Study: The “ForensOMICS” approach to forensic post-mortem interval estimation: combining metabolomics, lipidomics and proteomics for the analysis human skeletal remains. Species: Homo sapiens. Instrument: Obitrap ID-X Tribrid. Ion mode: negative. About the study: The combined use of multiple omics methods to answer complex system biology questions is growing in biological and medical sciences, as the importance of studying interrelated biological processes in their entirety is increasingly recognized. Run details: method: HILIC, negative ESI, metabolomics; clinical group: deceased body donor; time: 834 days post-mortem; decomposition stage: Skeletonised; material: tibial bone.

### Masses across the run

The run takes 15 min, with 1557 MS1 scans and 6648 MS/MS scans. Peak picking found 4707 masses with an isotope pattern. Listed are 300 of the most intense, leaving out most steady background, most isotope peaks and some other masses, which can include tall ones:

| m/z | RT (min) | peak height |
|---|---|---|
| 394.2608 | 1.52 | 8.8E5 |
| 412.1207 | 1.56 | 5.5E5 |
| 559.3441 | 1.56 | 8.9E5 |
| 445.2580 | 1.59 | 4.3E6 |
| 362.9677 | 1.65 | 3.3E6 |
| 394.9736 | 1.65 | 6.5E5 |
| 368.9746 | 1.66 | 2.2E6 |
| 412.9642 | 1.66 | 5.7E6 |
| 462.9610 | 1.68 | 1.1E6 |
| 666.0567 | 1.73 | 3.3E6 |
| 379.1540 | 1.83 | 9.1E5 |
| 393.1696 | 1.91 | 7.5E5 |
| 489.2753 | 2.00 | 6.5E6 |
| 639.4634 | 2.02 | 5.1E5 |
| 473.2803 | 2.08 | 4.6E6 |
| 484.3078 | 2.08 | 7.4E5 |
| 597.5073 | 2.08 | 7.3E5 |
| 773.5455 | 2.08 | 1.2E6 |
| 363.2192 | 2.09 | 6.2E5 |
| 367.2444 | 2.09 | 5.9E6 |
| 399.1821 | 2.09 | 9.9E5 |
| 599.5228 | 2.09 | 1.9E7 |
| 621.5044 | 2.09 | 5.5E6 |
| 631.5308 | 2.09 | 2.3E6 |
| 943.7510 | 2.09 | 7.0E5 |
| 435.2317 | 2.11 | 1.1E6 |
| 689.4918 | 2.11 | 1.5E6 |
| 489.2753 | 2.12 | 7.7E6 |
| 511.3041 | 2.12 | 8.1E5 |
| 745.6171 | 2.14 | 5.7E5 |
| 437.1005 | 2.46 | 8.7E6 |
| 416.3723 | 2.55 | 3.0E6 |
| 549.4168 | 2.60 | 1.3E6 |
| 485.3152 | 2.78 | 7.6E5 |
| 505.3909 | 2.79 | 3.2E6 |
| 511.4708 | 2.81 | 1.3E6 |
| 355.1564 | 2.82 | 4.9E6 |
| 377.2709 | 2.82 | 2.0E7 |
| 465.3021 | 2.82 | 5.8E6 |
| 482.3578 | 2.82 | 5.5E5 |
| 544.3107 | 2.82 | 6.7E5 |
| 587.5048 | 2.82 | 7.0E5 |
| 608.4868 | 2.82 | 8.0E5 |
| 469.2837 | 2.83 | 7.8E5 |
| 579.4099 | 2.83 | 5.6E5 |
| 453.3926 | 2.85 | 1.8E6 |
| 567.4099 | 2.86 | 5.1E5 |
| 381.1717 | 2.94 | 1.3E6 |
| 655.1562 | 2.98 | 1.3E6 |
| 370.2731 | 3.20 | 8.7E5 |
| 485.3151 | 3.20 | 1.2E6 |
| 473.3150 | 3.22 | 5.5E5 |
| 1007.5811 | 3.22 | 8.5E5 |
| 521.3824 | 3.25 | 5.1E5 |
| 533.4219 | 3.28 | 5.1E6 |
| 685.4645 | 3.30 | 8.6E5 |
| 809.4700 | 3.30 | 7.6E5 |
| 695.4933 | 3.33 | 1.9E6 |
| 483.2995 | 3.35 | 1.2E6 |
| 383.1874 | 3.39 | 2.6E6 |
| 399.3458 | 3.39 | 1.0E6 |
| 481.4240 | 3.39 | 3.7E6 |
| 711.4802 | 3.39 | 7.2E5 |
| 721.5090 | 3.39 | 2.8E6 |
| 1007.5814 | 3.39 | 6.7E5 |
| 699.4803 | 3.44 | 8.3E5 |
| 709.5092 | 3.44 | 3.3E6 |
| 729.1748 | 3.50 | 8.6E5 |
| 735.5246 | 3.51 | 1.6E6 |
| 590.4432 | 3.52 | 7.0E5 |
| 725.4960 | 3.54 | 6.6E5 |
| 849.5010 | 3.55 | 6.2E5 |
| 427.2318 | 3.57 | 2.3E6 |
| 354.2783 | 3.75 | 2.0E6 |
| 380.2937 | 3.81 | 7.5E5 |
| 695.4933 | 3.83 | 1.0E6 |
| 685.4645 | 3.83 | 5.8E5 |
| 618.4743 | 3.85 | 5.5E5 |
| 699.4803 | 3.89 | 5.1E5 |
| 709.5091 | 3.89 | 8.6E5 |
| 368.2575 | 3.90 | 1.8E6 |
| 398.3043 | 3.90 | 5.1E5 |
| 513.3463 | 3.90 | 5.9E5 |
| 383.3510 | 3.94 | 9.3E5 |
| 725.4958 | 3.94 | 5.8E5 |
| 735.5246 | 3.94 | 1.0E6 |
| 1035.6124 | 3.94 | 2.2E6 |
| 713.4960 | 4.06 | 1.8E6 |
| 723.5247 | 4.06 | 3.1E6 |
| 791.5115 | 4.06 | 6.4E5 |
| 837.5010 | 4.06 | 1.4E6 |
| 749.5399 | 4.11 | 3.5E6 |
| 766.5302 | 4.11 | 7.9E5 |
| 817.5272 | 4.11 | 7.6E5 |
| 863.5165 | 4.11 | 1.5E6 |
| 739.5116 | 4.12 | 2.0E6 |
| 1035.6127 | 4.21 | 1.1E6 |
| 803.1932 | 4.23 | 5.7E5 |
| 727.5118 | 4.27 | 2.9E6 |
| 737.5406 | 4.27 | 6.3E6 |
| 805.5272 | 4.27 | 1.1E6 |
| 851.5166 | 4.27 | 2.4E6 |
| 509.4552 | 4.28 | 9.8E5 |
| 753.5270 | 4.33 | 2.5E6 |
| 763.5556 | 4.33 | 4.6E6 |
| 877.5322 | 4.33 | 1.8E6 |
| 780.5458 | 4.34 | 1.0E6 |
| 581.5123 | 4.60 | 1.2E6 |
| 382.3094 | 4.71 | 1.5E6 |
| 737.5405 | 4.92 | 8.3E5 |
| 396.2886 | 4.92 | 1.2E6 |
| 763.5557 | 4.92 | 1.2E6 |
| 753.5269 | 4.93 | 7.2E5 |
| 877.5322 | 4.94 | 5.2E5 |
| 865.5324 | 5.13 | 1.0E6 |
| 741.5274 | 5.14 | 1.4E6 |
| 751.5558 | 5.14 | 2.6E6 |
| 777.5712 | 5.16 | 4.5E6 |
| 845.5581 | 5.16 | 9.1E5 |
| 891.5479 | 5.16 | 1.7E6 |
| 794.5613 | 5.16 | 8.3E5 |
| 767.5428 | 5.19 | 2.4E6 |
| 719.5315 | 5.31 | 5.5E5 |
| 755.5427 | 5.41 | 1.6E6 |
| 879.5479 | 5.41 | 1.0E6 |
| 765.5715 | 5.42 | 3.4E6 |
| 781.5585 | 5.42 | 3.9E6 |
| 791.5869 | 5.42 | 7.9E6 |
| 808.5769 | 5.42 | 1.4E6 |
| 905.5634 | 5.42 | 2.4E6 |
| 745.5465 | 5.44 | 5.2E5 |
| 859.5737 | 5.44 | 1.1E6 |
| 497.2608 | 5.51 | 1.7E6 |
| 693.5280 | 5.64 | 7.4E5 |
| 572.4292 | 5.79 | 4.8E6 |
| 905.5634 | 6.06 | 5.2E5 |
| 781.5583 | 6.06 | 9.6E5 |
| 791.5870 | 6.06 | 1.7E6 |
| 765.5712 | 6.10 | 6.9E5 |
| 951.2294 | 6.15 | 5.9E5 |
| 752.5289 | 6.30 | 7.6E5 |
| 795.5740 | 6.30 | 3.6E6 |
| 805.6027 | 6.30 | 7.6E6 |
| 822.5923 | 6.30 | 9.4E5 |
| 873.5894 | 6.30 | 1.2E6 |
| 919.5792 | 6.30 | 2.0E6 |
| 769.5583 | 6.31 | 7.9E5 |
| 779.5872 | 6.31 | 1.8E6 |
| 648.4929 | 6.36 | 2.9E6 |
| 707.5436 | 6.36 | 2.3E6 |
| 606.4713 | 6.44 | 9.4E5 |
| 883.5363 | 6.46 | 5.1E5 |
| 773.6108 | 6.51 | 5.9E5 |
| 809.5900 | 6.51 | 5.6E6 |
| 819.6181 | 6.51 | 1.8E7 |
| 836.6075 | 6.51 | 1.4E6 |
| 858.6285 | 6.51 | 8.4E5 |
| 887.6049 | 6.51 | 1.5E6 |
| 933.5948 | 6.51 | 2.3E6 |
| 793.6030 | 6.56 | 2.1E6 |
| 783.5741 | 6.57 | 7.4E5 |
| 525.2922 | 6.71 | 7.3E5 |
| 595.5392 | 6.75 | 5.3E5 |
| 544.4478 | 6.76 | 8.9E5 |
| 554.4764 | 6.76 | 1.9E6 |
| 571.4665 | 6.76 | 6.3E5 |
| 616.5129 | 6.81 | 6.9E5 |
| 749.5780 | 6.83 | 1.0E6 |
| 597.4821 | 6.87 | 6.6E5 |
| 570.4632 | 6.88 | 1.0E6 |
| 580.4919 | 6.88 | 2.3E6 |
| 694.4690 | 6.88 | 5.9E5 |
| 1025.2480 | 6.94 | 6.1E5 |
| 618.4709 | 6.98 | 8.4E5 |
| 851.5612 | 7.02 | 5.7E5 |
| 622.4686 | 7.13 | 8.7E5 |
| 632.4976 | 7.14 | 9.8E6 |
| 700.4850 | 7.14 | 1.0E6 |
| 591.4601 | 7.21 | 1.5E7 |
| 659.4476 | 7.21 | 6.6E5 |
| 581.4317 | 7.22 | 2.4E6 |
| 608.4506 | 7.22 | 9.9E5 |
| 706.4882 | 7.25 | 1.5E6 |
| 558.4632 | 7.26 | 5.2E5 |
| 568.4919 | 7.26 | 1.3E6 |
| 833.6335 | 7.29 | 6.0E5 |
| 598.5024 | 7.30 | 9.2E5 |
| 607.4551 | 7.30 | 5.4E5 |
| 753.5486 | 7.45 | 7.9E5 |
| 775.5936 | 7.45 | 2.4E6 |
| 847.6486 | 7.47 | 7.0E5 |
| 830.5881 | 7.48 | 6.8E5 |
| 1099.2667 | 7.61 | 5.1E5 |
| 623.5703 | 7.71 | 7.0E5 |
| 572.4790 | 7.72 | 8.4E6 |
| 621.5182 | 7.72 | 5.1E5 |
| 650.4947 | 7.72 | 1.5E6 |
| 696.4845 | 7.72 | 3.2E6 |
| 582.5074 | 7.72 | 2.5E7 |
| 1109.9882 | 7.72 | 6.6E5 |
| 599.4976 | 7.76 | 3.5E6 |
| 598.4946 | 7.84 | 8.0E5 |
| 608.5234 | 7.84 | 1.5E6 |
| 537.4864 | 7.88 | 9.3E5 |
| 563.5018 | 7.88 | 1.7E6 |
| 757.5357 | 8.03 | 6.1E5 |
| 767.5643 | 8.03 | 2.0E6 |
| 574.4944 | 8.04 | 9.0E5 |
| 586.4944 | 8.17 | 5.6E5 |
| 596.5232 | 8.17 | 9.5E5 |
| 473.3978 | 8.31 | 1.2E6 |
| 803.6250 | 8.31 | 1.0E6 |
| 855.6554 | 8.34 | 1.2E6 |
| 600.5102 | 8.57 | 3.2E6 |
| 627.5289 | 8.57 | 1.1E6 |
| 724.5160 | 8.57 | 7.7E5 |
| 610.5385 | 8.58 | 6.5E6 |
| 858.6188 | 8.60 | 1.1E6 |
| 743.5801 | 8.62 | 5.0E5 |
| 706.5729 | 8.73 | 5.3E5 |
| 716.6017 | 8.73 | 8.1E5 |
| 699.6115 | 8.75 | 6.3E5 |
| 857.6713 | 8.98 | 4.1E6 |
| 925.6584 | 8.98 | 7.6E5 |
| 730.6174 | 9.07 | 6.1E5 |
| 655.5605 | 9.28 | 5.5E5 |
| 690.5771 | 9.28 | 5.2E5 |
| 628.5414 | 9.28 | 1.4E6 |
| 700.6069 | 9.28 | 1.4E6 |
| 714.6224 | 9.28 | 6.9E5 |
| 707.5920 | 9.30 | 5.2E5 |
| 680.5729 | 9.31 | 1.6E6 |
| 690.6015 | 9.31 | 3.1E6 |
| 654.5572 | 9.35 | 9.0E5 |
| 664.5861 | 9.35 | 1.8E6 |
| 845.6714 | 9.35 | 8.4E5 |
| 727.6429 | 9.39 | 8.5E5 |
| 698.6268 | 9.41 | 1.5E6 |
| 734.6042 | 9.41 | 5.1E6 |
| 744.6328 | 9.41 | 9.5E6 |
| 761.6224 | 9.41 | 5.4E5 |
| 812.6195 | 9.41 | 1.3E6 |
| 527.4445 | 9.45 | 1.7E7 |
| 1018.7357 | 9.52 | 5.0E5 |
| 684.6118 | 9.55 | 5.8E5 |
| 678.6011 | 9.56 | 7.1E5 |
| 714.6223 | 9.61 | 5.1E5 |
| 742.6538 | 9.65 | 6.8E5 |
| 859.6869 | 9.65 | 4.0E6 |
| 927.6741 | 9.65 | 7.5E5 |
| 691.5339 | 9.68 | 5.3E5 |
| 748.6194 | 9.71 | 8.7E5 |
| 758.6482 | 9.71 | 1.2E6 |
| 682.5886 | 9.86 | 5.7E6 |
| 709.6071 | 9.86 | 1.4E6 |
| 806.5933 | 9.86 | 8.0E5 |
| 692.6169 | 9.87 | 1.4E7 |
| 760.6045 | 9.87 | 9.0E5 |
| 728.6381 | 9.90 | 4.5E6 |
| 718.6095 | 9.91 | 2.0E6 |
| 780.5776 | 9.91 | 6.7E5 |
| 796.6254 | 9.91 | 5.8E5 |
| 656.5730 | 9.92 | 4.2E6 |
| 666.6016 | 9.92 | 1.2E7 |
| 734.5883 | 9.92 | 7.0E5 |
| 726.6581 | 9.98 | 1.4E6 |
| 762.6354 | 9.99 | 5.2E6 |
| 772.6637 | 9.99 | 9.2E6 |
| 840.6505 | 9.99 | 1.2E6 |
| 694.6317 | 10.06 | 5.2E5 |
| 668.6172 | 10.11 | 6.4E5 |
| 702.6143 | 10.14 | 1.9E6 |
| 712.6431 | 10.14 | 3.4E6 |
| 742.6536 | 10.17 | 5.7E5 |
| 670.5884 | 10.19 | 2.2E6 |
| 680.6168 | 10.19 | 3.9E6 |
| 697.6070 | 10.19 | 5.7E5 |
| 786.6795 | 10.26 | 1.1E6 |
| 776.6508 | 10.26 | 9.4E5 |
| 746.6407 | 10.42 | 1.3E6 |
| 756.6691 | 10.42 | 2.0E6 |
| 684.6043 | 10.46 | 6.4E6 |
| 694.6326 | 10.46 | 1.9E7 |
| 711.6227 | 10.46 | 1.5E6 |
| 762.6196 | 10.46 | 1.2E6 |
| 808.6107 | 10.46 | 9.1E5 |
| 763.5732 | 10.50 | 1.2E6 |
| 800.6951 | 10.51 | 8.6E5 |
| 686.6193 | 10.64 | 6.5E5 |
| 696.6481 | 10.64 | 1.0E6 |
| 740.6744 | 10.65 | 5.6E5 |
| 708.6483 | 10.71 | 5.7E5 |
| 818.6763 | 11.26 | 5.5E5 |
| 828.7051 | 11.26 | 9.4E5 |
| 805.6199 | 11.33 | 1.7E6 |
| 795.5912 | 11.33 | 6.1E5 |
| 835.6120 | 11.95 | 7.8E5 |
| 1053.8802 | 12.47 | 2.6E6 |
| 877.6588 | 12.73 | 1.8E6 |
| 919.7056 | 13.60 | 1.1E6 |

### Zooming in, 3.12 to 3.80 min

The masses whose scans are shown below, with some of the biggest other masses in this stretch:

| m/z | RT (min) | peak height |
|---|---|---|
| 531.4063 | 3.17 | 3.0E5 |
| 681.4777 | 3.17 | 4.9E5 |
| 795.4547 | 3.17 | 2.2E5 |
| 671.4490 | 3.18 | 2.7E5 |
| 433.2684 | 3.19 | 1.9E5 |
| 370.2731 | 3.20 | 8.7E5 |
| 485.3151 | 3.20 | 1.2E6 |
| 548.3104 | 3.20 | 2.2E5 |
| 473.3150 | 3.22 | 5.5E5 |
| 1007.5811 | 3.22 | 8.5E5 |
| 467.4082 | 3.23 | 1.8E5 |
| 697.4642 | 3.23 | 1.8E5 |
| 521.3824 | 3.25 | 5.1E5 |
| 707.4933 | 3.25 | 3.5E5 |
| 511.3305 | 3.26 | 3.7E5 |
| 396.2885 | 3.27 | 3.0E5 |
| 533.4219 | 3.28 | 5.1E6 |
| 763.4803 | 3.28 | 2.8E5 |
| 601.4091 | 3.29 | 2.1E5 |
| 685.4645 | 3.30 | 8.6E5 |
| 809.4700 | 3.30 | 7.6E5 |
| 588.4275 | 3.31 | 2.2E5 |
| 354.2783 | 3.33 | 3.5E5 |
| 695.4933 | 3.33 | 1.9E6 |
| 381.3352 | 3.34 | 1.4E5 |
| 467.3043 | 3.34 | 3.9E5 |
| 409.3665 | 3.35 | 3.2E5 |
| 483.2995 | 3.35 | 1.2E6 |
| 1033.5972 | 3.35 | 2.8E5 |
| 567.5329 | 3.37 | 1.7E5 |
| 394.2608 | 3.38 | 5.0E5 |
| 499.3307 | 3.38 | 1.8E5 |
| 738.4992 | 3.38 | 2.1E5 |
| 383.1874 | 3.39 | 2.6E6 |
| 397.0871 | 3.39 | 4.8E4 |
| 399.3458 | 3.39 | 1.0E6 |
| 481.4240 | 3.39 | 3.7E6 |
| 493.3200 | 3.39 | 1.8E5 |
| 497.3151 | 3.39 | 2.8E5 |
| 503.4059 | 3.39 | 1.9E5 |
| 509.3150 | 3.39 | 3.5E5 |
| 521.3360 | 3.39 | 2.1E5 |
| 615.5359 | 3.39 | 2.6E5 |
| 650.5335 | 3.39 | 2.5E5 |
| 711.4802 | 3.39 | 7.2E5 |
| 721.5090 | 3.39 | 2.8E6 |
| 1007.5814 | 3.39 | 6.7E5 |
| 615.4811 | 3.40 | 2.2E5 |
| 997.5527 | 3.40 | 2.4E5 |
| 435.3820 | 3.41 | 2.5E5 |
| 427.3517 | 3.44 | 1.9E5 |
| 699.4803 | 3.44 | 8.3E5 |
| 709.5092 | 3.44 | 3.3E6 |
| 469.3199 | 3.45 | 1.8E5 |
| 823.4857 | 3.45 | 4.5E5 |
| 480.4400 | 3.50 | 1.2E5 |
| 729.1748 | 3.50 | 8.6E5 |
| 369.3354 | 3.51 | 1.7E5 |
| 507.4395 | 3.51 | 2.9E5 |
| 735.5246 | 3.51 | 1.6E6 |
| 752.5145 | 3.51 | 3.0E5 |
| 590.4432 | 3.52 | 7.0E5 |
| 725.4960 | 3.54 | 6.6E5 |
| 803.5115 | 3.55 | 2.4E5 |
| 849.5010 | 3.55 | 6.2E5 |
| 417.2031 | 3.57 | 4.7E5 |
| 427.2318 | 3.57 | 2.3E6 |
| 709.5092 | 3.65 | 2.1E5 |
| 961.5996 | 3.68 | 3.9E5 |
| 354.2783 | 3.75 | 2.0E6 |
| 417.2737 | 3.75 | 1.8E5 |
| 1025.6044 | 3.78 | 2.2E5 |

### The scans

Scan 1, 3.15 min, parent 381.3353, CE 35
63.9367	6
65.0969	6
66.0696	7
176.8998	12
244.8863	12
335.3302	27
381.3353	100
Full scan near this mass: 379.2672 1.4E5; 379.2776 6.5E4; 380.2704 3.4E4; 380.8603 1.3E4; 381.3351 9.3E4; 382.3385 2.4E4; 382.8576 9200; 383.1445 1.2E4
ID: Tentative composition C24H45O3-. A better scan would help confirm this.

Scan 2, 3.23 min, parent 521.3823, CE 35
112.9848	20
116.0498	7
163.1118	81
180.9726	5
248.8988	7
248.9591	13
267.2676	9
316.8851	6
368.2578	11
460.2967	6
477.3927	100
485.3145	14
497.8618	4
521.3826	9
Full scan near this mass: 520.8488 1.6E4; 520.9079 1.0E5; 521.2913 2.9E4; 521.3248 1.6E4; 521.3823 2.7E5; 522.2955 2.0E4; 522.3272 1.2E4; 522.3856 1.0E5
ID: Tentative composition C31H53O6-.
Peaks:
  163.1118: C11H15O-
  267.2676: C18H35O-
  477.3927: C30H53O4- (CO2 lost)
  521.3826: C31H53O6- (precursor)

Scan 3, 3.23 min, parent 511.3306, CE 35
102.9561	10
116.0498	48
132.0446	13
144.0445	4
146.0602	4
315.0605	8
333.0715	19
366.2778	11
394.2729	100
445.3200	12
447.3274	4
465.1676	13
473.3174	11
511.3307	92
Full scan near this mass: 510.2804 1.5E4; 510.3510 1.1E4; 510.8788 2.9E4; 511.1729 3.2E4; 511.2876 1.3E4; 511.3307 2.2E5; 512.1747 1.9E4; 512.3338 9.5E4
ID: Tentative composition C34H43N2O2-.
Peaks:
  116.0498: C8H6N-
  132.0446: C8H6NO-
  144.0445: C9H6NO-
  146.0602: C9H8NO-
  366.2778: C25H36NO- (C9H7NO lost)
  394.2729: C26H36NO2- (C8H7N lost)
  445.3200: C30H41N2O- (C4H2O lost)
  473.3174: C31H41N2O2- (C3H2 lost)
  511.3307: C34H43N2O2- (precursor)

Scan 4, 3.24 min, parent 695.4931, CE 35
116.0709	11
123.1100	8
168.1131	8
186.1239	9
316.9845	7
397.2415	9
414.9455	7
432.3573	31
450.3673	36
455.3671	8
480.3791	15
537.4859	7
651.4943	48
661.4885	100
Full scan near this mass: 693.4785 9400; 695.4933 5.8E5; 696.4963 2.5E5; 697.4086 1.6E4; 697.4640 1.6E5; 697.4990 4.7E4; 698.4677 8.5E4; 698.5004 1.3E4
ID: Tentative composition C37H67N4O8-. A better scan would help confirm this.

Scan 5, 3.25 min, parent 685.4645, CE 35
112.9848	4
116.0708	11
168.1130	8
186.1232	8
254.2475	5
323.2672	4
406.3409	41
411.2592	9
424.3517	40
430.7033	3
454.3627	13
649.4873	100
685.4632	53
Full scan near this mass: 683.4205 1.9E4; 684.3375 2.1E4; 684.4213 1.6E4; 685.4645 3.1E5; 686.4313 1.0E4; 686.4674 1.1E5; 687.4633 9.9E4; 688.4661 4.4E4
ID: Precursor loses HCl to 649.4873.

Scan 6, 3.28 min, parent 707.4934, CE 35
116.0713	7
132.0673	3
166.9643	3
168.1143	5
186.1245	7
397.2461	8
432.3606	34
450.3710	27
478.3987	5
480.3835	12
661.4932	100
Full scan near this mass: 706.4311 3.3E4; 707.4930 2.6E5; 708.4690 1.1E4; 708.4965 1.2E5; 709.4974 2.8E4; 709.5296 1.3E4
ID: Ranked ion formulas (unconfirmed): C36H72N2O9P-, score 0.10.

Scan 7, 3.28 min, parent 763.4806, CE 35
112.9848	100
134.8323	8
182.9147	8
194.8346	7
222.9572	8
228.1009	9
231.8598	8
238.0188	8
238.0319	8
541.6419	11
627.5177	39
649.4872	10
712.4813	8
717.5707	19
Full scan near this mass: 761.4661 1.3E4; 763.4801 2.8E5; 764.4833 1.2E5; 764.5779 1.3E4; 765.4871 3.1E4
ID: Tentative composition C38H68N4NaO10-. Another ion of the same compound would help confirm this.
Peaks:
  112.9848: C2H2NaO4-

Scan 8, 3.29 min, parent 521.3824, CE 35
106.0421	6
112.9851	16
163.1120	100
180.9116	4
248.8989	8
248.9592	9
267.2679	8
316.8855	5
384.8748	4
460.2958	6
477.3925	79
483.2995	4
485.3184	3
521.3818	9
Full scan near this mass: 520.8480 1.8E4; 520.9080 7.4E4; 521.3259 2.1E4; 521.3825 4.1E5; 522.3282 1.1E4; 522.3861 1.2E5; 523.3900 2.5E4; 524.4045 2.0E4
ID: Tentative composition C31H53O6-.
Peaks:
  163.1120: C11H15O-
  267.2679: C18H35O-
  477.3925: C30H53O4- (CO2 lost)
  521.3818: C31H53O6- (precursor)

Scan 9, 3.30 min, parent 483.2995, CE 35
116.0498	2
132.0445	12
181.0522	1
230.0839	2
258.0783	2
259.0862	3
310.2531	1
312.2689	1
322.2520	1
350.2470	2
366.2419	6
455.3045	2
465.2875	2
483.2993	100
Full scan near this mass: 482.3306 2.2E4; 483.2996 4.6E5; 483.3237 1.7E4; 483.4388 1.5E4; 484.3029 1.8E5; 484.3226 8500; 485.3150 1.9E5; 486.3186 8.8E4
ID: Ranked ion formulas (unconfirmed): C32H39N2O2-, score 0.47. Precursor loses H2O to 465.2875, CO to 455.3045.

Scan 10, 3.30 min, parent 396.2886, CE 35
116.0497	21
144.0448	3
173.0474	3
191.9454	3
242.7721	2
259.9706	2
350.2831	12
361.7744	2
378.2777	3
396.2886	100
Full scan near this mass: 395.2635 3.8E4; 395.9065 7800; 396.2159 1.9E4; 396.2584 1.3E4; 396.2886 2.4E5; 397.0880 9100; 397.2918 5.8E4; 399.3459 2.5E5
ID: Ranked ion formulas (unconfirmed): C26H38NO2-, score 0.68; C21H38N3O4-, score 0.20; C19H43NO5P-, score 0.10. Under C26H38NO2-: assigned product ions: 378.2777 C26H36NO-, 350.2831 C25H36N-, 144.0448 C9H6NO-, 116.0497 C8H6N-. Precursor loses H2O to 378.2777, CH2O2 to 350.2831.

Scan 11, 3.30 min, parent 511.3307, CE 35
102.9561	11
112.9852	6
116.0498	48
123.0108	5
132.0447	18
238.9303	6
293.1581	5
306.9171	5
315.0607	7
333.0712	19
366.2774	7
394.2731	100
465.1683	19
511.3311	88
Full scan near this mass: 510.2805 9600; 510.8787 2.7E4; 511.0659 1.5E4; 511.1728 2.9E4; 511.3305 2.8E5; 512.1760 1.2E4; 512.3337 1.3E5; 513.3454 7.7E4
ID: Tentative composition C34H43N2O2-.
Peaks:
  116.0498: C8H6N-
  132.0447: C8H6NO-
  366.2774: C25H36NO- (C9H7NO lost)
  394.2731: C26H36NO2- (C8H7N lost)
  511.3311: C34H43N2O2- (precursor)

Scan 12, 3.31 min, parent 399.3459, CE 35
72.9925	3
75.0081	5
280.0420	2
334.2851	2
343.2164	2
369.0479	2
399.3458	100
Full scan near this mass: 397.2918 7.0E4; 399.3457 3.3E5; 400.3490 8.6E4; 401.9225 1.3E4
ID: Ion formula C24H47O4-; adduct and structure open. A better scan would help confirm this.
Peaks:
  72.9925: C2HO3-
  75.0081: C2H3O3-
  399.3458: C24H47O4- (precursor)

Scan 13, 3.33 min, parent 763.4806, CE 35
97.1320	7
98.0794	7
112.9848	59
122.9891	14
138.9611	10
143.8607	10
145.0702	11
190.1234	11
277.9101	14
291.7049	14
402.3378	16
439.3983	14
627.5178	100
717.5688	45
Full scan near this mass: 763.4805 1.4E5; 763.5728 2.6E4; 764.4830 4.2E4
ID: Tentative composition C38H68N4NaO10-. Another ion of the same compound would help confirm this.
Peaks:
  112.9848: C2H2NaO4-
  190.1234: C12H16NO-

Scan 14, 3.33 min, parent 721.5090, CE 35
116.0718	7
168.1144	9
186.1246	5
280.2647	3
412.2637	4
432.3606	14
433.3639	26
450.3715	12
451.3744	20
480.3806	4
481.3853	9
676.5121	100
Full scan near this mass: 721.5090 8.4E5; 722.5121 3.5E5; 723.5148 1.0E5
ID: Tentative composition C39H69N4O8-. A better scan would help confirm this.
Peaks:
  116.0718: C5H10NO2-
  168.1144: C8H14N3O-
  186.1246: C8H16N3O2-
  432.3606: C26H46N3O2-

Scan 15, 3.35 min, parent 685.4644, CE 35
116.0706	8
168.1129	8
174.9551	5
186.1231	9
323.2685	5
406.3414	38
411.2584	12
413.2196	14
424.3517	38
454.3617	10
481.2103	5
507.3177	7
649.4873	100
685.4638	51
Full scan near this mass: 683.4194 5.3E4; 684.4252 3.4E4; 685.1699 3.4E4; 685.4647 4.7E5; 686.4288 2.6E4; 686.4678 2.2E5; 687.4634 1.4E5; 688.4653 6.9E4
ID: Precursor loses HCl to 649.4873.

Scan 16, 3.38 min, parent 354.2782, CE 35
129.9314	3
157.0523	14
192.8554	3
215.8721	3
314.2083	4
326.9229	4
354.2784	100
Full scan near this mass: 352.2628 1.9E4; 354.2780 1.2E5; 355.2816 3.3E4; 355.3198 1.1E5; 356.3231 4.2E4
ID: Ranked ion formulas (unconfirmed): C24H36NO-, score 0.10.

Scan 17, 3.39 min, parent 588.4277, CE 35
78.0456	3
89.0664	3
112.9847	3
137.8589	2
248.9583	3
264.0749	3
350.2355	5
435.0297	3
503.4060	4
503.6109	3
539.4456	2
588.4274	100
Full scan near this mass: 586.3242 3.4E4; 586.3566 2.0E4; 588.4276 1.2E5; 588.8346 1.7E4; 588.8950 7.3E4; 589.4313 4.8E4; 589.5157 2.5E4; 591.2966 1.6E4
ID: Ion formula C32H62NO6S-; adduct and structure open. A better scan would help confirm this.

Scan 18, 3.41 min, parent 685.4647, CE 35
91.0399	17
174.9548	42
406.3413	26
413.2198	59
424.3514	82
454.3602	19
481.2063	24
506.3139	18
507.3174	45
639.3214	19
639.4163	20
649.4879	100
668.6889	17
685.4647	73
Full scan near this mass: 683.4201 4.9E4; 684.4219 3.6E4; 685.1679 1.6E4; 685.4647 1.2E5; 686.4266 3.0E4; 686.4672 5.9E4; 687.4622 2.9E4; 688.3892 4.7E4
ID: Precursor loses HCl to 649.4879.

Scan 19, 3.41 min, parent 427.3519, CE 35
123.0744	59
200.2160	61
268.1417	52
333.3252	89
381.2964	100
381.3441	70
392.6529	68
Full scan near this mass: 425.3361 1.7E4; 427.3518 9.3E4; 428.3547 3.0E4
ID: Tentative composition C24H47N2O4-. A better scan would help confirm this.
Peaks:
  333.3252: C22H41N2- (C2H6O4 lost)
  381.2964: C23H41O4- (CH6N2 lost)
  381.3441: C23H45N2O2- (CH2O2 lost)

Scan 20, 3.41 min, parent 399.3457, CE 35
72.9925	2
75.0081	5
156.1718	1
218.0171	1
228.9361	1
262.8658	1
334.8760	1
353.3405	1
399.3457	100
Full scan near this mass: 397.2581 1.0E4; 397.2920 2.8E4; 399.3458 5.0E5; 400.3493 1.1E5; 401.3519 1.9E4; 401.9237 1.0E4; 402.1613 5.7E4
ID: Tentative composition C24H47O4-. A better scan would help confirm this.
Peaks:
  72.9925: C2HO3-
  75.0081: C2H3O3-
  353.3405: C23H45O2- (CH2O2 lost)
  399.3457: C24H47O4- (precursor)

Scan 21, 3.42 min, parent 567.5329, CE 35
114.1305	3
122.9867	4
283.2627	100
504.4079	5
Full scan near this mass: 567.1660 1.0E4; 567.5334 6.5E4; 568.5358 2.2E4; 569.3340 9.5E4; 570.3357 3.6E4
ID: Tentative composition C36H71O4-.
Peaks:
  283.2627: C18H35O2-

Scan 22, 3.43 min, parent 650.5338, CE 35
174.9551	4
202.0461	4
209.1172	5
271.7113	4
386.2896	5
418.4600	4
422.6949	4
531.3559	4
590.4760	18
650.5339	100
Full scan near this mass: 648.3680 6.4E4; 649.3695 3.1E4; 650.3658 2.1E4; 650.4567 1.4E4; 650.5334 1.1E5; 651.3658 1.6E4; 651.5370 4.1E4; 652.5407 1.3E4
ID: Ranked ion formulas (unconfirmed): C39H72NO6-, score 0.55. The first would be C39H73NO6 as [M-H]-. Under C39H72NO6-: assigned ions: 590.4760 C36H64NO5-, 386.2896 C21H40NO5-, 209.1172 C12H17O3-.

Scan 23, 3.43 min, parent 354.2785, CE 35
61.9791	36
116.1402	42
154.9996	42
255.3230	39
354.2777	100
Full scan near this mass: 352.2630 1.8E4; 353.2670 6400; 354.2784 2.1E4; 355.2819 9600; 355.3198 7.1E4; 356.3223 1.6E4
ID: Tentative composition C24H36NO-. Another ion of the same compound would help confirm this. Much of the strong signal is not assigned to this ion.

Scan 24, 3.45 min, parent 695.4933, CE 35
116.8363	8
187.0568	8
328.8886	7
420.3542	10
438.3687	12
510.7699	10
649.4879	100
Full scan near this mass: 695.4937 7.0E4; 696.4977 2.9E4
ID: Tentative composition C37H67N4O8-. A better scan would help confirm this.
Peaks:
  187.0568: C3H11N2O7-
  649.4879: C36H65N4O6- (CH2O2 lost)

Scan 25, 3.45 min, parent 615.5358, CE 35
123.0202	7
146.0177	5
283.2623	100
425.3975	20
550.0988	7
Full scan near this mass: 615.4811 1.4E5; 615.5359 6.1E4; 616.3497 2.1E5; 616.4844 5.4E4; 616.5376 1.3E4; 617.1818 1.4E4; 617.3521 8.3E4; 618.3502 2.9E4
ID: Tentative composition C40H71O4-. A better scan would help confirm this. The spectrum may be mixed.
Peaks:
  283.2623: C18H35O2-
  425.3975: C27H53O3- (C13H18O lost)

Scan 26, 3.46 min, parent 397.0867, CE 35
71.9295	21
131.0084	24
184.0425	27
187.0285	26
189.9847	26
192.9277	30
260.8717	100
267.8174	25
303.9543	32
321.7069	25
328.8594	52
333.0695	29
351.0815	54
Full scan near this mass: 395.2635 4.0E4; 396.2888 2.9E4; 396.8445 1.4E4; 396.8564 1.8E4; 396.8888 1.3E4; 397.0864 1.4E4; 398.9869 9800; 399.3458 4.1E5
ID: Likely inorganic or metal-containing ion. The spectrum may be mixed.

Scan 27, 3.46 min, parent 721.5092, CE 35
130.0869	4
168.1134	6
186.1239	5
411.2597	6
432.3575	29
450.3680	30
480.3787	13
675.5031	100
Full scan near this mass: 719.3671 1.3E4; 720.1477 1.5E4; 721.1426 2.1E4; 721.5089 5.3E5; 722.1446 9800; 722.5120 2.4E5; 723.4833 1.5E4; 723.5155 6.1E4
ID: Tentative composition C39H69N4O8-.
Peaks:
  168.1134: C8H14N3O-
  186.1239: C8H16N3O2-
  411.2597: C20H35N4O5-
  432.3575: C26H46N3O2-
  675.5031: C38H67N4O6- (CH2O2 lost)

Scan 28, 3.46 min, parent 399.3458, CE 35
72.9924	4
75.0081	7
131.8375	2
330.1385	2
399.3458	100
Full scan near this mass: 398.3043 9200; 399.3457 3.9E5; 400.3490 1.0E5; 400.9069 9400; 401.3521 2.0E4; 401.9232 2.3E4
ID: Ion formula C24H47O4-; adduct and structure open. A better scan would help confirm this.
Peaks:
  72.9924: C2HO3-
  75.0081: C2H3O3-
  399.3458: C24H47O4- (precursor)

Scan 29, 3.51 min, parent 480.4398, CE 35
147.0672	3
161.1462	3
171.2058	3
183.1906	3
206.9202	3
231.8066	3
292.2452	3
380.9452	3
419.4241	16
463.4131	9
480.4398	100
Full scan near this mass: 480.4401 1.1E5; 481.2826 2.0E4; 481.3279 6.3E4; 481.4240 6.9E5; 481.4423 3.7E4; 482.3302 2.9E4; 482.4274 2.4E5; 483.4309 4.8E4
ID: Ranked ion formulas (unconfirmed): C30H58NO3-, score 0.89. The first would be C30H59NO3 as [M-H]-. Under C30H58NO3-: fragments: 463.4131 C30H55O3-, 419.4241 C29H55O-. Precursor loses NH3 to 463.4131.

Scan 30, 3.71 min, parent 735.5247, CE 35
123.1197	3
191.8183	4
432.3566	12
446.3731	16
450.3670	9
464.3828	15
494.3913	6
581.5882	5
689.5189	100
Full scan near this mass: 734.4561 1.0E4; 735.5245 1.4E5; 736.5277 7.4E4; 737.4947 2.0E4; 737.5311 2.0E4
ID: Ranked ion formulas (unconfirmed): C40H71N4O8-, score 0.32. Precursor loses CH2O2 to 689.5189.

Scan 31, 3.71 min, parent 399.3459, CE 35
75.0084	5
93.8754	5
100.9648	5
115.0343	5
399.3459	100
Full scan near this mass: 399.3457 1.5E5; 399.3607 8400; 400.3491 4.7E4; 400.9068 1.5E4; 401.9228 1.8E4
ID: Ion formula C24H47O4-; adduct and structure open. A better scan would help confirm this.

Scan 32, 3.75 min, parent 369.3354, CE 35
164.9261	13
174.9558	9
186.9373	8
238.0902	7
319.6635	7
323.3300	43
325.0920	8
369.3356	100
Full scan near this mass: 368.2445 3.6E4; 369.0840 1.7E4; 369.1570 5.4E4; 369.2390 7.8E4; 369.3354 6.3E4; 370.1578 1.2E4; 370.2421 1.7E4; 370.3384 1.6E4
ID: Tentative composition C23H45O3-. The spectrum may be mixed.

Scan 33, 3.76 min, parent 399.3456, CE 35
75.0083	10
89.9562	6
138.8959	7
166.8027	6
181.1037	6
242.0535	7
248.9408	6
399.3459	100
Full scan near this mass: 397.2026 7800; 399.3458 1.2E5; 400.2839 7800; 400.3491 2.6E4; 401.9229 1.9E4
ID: Ion formula C24H47O4-; adduct and structure open. A better scan would help confirm this.

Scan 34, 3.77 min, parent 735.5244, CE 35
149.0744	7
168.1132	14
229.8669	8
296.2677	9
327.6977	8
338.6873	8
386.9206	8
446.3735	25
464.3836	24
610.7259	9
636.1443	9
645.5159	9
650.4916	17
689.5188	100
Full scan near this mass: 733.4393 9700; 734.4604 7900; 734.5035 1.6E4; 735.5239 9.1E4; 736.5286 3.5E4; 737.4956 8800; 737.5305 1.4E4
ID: Ranked ion formulas (unconfirmed): C40H71N4O8-, score 0.27. Precursor loses CH2O2 to 689.5188.

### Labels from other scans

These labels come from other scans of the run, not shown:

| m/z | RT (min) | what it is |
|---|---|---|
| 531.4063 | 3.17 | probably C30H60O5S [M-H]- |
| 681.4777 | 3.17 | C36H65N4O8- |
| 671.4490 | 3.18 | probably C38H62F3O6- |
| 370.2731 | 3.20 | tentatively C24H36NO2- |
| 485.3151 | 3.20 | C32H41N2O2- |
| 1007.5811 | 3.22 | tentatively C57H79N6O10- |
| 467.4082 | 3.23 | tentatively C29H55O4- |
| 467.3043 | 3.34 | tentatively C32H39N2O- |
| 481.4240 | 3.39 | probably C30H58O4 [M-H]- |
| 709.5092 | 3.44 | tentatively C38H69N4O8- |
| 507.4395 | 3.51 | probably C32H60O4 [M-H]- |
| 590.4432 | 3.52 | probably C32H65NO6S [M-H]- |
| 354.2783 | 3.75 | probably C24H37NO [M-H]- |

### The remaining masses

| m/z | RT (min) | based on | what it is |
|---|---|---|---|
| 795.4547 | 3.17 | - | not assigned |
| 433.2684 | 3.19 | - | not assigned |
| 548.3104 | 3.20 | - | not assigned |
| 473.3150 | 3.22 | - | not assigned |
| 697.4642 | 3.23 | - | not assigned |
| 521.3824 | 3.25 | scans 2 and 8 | tentatively C31H53O6- |
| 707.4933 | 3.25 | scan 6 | not assigned |
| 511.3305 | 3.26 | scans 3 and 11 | tentatively C34H43N2O2- |
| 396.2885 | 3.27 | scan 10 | not assigned |
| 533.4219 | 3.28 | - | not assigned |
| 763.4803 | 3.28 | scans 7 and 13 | tentatively C38H68N4NaO10- |
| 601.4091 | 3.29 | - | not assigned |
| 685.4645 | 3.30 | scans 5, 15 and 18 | not assigned |
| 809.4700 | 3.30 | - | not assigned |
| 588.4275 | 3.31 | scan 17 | probably C32H62NO6S- |
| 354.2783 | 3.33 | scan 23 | tentatively C24H36NO- (the spectrum may be mixed) |
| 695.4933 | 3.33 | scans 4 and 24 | tentatively C37H67N4O8- |
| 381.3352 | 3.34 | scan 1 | tentatively C24H45O3- |
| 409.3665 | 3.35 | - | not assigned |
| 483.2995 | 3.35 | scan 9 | not assigned |
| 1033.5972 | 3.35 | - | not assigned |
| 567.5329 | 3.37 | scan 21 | tentatively C36H71O4- |
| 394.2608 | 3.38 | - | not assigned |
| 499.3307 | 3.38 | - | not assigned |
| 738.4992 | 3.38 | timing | probably [M+NO3]- of the molecule that gives 721.5090 (tentatively C38H68N4O6) |
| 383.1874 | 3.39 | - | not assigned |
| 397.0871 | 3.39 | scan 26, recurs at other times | probably an inorganic or metal-containing ion (perhaps background, or a peak's tail) |
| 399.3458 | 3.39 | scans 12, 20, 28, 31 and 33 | probably C24H47O4- |
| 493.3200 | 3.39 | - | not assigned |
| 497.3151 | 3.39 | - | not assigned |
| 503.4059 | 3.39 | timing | probably [M+Na-2H]- of the molecule that gives 481.4240 (C30H58O4) |
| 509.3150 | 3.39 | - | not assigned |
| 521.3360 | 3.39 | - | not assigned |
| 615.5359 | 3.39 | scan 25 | tentatively C40H71O4- (the spectrum may be mixed) |
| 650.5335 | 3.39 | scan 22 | not assigned |
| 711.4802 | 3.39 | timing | probably [M+Cl]- of the molecule that gives 721.5090 (tentatively C38H68N4O6) |
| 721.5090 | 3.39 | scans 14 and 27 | tentatively C39H69N4O8-, which with 711.4802 and 738.4992 fits [M+HCOO]- of C38H68N4O6 |
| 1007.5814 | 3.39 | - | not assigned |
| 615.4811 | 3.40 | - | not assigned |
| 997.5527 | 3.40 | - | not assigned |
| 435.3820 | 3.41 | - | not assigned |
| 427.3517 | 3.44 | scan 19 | tentatively C24H47N2O4- |
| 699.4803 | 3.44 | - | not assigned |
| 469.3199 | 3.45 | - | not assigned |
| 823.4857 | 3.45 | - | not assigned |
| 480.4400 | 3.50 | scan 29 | not assigned |
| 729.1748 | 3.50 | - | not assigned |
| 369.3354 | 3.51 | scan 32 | tentatively C23H45O3- (the spectrum may be mixed) |
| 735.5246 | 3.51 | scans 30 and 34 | not assigned |
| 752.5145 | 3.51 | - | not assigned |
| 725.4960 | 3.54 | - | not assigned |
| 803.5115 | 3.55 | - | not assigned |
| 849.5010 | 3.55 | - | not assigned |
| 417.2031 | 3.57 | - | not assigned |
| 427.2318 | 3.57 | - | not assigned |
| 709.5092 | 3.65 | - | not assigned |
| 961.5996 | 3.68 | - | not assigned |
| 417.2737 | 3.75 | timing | probably [M+NO3]- of the molecule that gives 354.2783 (C24H37NO) |
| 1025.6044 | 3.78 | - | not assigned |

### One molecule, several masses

- At 3.39 min, 2 masses probably come from one molecule, C30H58O4: 481.4240 [M-H]- and 503.4059 [M+Na-2H]-.
- At 3.39 min, 3 masses probably come from one molecule, C38H68N4O6: 721.5090 [M+HCOO]-, 711.4802 [M+Cl]- and 738.4992 [M+NO3]-.
- At 3.75 min, 2 masses probably come from one molecule, C24H37NO: 354.2783 [M-H]- and 417.2737 [M+NO3]-.